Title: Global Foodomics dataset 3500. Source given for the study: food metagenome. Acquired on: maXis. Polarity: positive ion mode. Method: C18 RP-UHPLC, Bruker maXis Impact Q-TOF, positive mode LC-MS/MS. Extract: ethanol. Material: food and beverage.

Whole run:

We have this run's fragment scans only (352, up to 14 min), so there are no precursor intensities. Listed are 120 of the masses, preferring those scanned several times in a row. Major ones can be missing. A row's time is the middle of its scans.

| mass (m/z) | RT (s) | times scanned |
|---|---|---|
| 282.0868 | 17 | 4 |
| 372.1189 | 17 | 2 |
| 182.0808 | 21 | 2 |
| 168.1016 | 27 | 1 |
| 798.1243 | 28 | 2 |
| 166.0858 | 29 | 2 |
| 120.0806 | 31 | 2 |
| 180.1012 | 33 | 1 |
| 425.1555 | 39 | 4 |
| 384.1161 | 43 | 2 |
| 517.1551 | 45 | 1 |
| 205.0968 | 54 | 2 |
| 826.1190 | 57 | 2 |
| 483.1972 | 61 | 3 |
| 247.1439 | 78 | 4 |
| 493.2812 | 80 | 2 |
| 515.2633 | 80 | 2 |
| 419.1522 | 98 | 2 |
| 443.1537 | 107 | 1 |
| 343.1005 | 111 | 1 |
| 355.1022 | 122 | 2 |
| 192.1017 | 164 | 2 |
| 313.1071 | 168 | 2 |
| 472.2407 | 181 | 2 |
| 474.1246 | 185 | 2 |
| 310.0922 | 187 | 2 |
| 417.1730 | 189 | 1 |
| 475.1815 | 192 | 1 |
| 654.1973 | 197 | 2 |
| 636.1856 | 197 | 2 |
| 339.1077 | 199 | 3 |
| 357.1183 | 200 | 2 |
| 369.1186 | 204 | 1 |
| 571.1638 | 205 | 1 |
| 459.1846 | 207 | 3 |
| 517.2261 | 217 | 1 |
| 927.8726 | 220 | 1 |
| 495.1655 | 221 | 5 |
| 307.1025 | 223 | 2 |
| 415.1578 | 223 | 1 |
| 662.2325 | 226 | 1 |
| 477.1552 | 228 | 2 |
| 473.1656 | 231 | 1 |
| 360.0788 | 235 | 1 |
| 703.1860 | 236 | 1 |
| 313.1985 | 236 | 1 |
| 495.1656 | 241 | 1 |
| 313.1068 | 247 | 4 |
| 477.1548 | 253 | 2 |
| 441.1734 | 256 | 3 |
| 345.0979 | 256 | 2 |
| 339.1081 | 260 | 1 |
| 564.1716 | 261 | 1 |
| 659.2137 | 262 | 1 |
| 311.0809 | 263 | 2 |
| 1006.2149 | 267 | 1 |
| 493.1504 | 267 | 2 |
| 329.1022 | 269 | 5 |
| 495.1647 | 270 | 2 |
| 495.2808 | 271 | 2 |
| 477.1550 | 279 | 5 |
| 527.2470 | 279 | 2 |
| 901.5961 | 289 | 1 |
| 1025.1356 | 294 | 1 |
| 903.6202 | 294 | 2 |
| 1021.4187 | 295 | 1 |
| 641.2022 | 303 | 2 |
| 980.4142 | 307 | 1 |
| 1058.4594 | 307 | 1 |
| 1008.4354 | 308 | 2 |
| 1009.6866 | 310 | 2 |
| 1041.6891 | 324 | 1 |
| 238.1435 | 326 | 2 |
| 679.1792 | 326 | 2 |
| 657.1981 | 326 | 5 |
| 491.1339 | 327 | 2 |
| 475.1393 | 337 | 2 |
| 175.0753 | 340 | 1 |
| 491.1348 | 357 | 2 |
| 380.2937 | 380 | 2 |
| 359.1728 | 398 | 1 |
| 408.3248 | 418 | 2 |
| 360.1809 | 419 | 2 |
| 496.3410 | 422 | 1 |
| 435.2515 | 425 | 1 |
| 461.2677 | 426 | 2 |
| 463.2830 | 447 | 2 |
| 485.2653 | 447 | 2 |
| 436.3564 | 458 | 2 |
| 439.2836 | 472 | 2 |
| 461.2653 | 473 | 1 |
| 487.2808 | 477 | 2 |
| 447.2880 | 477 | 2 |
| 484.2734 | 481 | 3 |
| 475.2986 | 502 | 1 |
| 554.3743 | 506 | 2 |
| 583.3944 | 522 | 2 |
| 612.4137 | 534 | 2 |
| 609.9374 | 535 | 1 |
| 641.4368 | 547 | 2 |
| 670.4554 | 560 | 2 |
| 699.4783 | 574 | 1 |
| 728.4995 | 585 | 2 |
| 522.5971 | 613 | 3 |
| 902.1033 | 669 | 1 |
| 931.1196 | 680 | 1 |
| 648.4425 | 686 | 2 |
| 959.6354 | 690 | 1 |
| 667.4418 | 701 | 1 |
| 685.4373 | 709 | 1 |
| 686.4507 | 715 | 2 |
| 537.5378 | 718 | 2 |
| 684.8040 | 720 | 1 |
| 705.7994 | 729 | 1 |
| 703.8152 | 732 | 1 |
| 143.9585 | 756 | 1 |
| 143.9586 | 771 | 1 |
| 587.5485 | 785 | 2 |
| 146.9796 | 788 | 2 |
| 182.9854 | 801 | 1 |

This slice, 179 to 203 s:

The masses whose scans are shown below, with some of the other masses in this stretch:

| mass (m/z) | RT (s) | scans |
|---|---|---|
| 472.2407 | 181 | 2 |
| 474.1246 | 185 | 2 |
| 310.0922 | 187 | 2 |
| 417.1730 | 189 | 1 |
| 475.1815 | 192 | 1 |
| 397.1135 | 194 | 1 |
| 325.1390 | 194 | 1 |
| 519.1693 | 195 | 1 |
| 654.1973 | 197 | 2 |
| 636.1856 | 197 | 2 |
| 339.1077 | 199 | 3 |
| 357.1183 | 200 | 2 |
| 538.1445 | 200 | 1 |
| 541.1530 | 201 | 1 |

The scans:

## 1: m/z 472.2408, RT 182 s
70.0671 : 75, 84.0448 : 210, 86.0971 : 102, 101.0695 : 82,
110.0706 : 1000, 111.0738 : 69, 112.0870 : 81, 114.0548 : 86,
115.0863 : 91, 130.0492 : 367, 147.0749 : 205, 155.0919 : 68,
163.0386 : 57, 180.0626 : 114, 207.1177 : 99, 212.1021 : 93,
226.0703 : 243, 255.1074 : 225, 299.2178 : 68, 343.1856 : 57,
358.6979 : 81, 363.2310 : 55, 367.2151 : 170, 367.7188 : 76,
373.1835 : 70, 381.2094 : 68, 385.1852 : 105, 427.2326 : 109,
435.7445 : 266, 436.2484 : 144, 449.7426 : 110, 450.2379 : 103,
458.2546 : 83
Low-mass fragments fit 130.0492 C5H8NO3+, 115.0863 C5H11N2O+, 114.0548 C5H8NO2+, 86.0971 C5H12N+, 84.0448 C4H6NO+.

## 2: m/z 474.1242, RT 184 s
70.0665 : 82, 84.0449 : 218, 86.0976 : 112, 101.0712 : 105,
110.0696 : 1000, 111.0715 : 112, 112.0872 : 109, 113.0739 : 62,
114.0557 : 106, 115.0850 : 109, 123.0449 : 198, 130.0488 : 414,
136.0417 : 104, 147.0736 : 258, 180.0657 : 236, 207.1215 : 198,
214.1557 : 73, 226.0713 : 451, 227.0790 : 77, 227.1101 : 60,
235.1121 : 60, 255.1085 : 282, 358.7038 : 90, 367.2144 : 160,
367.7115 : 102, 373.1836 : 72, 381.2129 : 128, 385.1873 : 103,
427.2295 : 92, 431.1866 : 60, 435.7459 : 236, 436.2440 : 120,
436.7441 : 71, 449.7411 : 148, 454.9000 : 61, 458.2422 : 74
Low-mass fragments fit 123.0449 C7H7O2+, 114.0557 C5H8NO2+, 101.0712 C4H9N2O+, 86.0976 C5H12N+, 84.0449 C4H6NO+.

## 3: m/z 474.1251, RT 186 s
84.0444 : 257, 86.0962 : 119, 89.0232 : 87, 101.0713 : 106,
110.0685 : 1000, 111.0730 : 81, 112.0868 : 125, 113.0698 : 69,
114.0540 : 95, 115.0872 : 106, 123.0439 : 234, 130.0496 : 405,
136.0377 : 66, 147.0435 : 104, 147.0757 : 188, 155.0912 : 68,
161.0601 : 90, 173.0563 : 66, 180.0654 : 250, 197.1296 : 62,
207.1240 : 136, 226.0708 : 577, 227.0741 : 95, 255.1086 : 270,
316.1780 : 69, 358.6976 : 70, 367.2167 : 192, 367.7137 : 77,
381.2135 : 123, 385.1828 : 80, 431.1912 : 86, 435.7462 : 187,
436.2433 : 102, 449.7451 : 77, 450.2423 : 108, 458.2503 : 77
Low-mass fragments fit 147.0757 C5H11N2O3+, 130.0496 C5H8NO3+, 115.0872 C5H11N2O+, 101.0713 C4H9N2O+, 89.0232 C3H5O3+, 86.0962 C5H12N+, 84.0444 C4H6NO+.

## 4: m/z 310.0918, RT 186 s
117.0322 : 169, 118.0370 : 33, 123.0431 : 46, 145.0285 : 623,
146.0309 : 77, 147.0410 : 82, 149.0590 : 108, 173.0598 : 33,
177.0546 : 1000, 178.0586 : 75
Ion formula C14H16NO7+; adduct and structure open. Estimated probability 0.99.
Annotated peaks: 117.0322 = C8H5O+; 123.0431 = C7H7O2+; 145.0285 = C9H5O2+; 149.0590 = C9H9O2+; 177.0546 = C10H9O3+

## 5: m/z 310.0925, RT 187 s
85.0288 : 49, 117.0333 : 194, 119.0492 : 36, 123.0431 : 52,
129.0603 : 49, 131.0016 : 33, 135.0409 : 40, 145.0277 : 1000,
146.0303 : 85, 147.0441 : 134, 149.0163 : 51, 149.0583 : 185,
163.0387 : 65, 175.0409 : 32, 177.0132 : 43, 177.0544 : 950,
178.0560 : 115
Ion formula C14H16NO7+; adduct and structure open. Estimated probability 0.99.
Annotated peaks: 85.0288 = C4H5O2+; 117.0333 = C8H5O+; 123.0431 = C7H7O2+; 145.0277 = C9H5O2+; 147.0441 = C9H7O2+; 149.0583 = C9H9O2+; 163.0387 = C9H7O3+; 177.0544 = C10H9O3+

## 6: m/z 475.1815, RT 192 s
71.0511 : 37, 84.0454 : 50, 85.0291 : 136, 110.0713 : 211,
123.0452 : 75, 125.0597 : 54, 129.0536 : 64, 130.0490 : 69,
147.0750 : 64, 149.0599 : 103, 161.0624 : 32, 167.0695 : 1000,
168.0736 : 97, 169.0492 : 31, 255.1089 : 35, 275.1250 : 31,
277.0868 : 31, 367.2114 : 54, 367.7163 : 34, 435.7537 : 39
Ion formula C21H31O12+; adduct and structure open. Estimated probability 0.99.
Annotated peaks: 85.0291 = C4H5O2+; 125.0597 = C7H9O2+; 129.0536 = C6H9O3+; 149.0599 = C9H9O2+; 167.0695 = C9H11O3+

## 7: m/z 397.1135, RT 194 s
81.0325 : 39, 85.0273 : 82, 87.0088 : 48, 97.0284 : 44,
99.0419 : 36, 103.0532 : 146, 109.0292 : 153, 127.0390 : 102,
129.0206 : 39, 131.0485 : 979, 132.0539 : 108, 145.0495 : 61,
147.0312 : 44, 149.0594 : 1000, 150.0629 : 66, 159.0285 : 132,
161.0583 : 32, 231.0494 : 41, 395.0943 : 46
Ion C18H21O10+, likely [M+H]+ of C18H20O10; structure open. Estimated probability 0.74.
Possible structures for C18H20O10 [M+H]+ (probability): O=C(O)CC(=O)OCC1OC(OC(=O)C=Cc2ccccc2)C(O)C(O)C1O (in silico): 0.17; none of these: 0.83
Annotated peaks: 85.0273 = C4H5O2+; 97.0284 = C5H5O2+; 103.0532 = C8H7+; 109.0292 = C6H5O2+; 127.0390 = C6H7O3+; 131.0485 = C9H7O+; 145.0495 = C6H9O4+; 149.0594 = C9H9O2+; 159.0285 = C6H7O5+; 231.0494 = C9H11O7+

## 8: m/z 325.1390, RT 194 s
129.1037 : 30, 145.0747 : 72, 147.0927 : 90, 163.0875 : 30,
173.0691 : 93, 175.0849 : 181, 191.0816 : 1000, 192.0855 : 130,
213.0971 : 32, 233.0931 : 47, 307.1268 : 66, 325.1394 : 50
Likely Quinoxalinedione + 2Methyl +, Cc1cc2[nH]c(=O)c(=O)n(CC(O)C(O)C(O)CO)c2cc1C (C15H20N2O6, [M+H]+). Estimated probability 0.78. Class: Diazanaphthalenes.
Possible structures for C15H20N2O6 [M+H]+ (probability): Quinoxalinedione + 2Methyl +, Cc1cc2[nH]c(=O)c(=O)n(CC(O)C(O)C(O)CO)c2cc1C: 0.78; Cc1cc2[nH]c(=O)c(=O)[nH]c2c(CC(O)C(O)C(O)CO)c1C: 0.05; none of these: 0.17
Annotated peaks: 145.0747 = C9H9N2+; 147.0927 = C9H11N2+; 191.0816 = C10H11N2O2+ (piece *n1c(=O)c(=O)[nH]c2cc(C)c(C)cc21); 233.0931 = C12H13N2O3+ (piece *C(O)Cn1c(=O)c(=O)[nH]c2cc(C)c(C)cc21); 307.1268 = C15H19N2O5+; 325.1394 = C15H21N2O6+ precursor

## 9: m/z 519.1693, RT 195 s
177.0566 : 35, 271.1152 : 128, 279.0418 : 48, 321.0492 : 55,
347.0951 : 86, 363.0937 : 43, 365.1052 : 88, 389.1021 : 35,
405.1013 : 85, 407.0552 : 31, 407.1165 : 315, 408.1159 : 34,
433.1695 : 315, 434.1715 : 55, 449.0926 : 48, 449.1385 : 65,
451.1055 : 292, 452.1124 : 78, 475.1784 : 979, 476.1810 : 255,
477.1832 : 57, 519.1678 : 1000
Best ion formula, uncertain: C20H32NaO14+. Estimated probability 0.53.
Annotated peaks: 363.0937 = C14H19O11+; 449.0926 = C15H22NaO14+; 451.1055 = C15H24NaO14+; 475.1784 = C19H32NaO12+; 519.1678 = C20H32NaO14+ precursor

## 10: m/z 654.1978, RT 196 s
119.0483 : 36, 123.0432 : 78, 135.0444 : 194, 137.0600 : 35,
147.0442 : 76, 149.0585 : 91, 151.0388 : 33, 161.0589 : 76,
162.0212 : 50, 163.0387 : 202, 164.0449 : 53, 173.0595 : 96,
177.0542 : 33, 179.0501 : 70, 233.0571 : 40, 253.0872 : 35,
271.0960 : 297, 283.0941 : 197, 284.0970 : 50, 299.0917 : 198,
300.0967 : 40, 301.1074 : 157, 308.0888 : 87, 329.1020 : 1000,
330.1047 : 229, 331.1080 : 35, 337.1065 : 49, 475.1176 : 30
Candidate ion formulas, none certain: C36H32NO11+, score 0.75. Top candidate: [M+H]+ of C36H31NO11. If C36H32NO11+: fragment formulas: 337.1065 C20H17O5+, 329.1020 C18H17O6+, 301.1074 C17H17O5+, 299.0917 C17H15O5+, 283.0941 C17H15O4+, 271.0960 C16H15O4+, 179.0501 C13H7O+, 173.0595 C11H9O2+, 163.0387 C9H7O3+, 161.0589 C10H9O2+, 149.0585 C9H9O2+, 147.0442 C9H7O2+, 135.0444 C8H7O2+, 123.0432 C7H7O2+.

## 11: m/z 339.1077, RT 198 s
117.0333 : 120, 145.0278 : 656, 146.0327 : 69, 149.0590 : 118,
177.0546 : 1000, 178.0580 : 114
[M+H-H2O]+ of C16H20O9; a weak lead is HY-N2723, COc1cc(C=CC(=O)OCC2OC(O)C(O)C(O)C2O)ccc1O or something close to it. Estimated probability 0.51.
Possible structures for C16H20O9 [M+H-H2O]+ (probability): HY-N2723, COc1cc(C=CC(=O)OCC2OC(O)C(O)C(O)C2O)ccc1O: 0.10; Feruloyl Hexoside, COc1cc(C=CC(=O)OC2OC(CO)C(O)C(O)C2O)ccc1O: 0.10; none of these: 0.80
Annotated peaks: 117.0333 = C8H5O+; 145.0278 = C9H5O2+; 149.0590 = C9H9O2+; 177.0546 = C10H9O3+

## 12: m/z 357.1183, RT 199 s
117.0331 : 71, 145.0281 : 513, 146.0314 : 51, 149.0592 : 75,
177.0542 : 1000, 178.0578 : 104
Ion C16H21O9+, likely [M+H]+ of C16H20O9; structure open. Estimated probability 0.99.
Possible structures for C16H20O9 [M+H]+ (probability): Feruloyl Hexoside, COc1cc(C=CC(=O)OC2OC(CO)C(O)C(O)C2O)ccc1O: 0.20; HY-N2723, COc1cc(C=CC(=O)OCC2OC(O)C(O)C(O)C2O)ccc1O: 0.08; none of these: 0.72
Annotated peaks: 117.0331 = C8H5O+; 145.0281 = C9H5O2+; 149.0592 = C9H9O2+; 177.0542 = C10H9O3+

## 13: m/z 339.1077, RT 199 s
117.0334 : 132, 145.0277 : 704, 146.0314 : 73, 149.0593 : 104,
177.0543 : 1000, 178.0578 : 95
Ion formula C16H19O8+; adduct and structure open. Estimated probability 0.99. Class: Cinnamic acids and derivatives.
Annotated peaks: 117.0334 = C8H5O+; 145.0277 = C9H5O2+; 149.0593 = C9H9O2+; 177.0543 = C10H9O3+

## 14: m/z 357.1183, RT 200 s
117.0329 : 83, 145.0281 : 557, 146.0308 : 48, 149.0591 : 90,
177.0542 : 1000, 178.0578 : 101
Ion C16H21O9+, likely [M+H]+ of C16H20O9; structure open. Estimated probability 0.99.
Possible structures for C16H20O9 [M+H]+ (probability): Feruloyl Hexoside, COc1cc(C=CC(=O)OC2OC(CO)C(O)C(O)C2O)ccc1O: 0.20; HY-N2723, COc1cc(C=CC(=O)OCC2OC(O)C(O)C(O)C2O)ccc1O: 0.08; none of these: 0.72
Annotated peaks: 117.0329 = C8H5O+; 145.0281 = C9H5O2+; 149.0591 = C9H9O2+; 177.0542 = C10H9O3+

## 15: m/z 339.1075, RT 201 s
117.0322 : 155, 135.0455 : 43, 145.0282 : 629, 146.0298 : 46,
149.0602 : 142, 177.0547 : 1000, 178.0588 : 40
Ion formula C16H19O8+; adduct and structure open. Estimated probability 0.99.
Annotated peaks: 117.0322 = C8H5O+; 145.0282 = C9H5O2+; 149.0602 = C9H9O2+; 177.0547 = C10H9O3+

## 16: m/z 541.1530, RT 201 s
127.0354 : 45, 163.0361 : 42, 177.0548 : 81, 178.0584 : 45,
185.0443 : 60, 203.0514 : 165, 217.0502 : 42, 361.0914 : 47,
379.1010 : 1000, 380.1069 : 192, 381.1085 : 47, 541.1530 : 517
Ion C22H30NaO14+, likely [M+Na]+ of C22H30O14; structure open. Estimated probability 0.99.
Possible structures for C22H30O14 [M+Na]+ (probability): Arillatose B, COc1cc(C=CC(=O)OCC2OC(OC3(CO)OC(CO)C(O)C3O)C(O)C(O)C2O)ccc1O: 0.17; COc1cc(C=CC(=O)OCC2OC(CO)(OC3OC(CO)C(O)C(O)C3O)C(O)C2O)ccc1O: 0.06; Sibiricose A5, COc1cc(C=CC(=O)OC2C(O)C(CO)OC2(CO)OC2OC(CO)C(O)C(O)C2O)ccc1O: 0.05; none of these: 0.72
Annotated peaks: 127.0354 = C4H8NaO3+; 163.0361 = C7H8NaO3+; 177.0548 = C10H9O3+; 185.0443 = C8H9O5+; 203.0514 = C6H12NaO6+; 217.0502 = C12H9O4+; 361.0914 = C16H18NaO8+; 541.1530 = C22H30NaO14+ precursor

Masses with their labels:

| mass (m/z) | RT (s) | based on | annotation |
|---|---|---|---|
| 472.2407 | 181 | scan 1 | unknown |
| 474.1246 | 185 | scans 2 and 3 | unknown |
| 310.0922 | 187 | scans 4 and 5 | C14H16NO7+ |
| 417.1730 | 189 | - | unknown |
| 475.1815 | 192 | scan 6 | C21H31O12+ |
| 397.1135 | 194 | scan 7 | probably C18H20O10 [M+H]+ |
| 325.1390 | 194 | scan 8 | likely Quinoxalinedione + 2Methyl +, C15H20N2O6 [M+H]+ |
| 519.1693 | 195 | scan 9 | tentatively C20H32NaO14+ |
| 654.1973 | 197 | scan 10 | unknown |
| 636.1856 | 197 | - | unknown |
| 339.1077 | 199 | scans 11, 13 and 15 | tentatively HY-N2723 or an isomer, C16H20O9 [M+H-H2O]+ |
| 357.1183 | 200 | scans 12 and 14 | probably C16H20O9 [M+H]+ |
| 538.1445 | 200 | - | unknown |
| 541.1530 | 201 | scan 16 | probably C22H30O14 [M+Na]+ |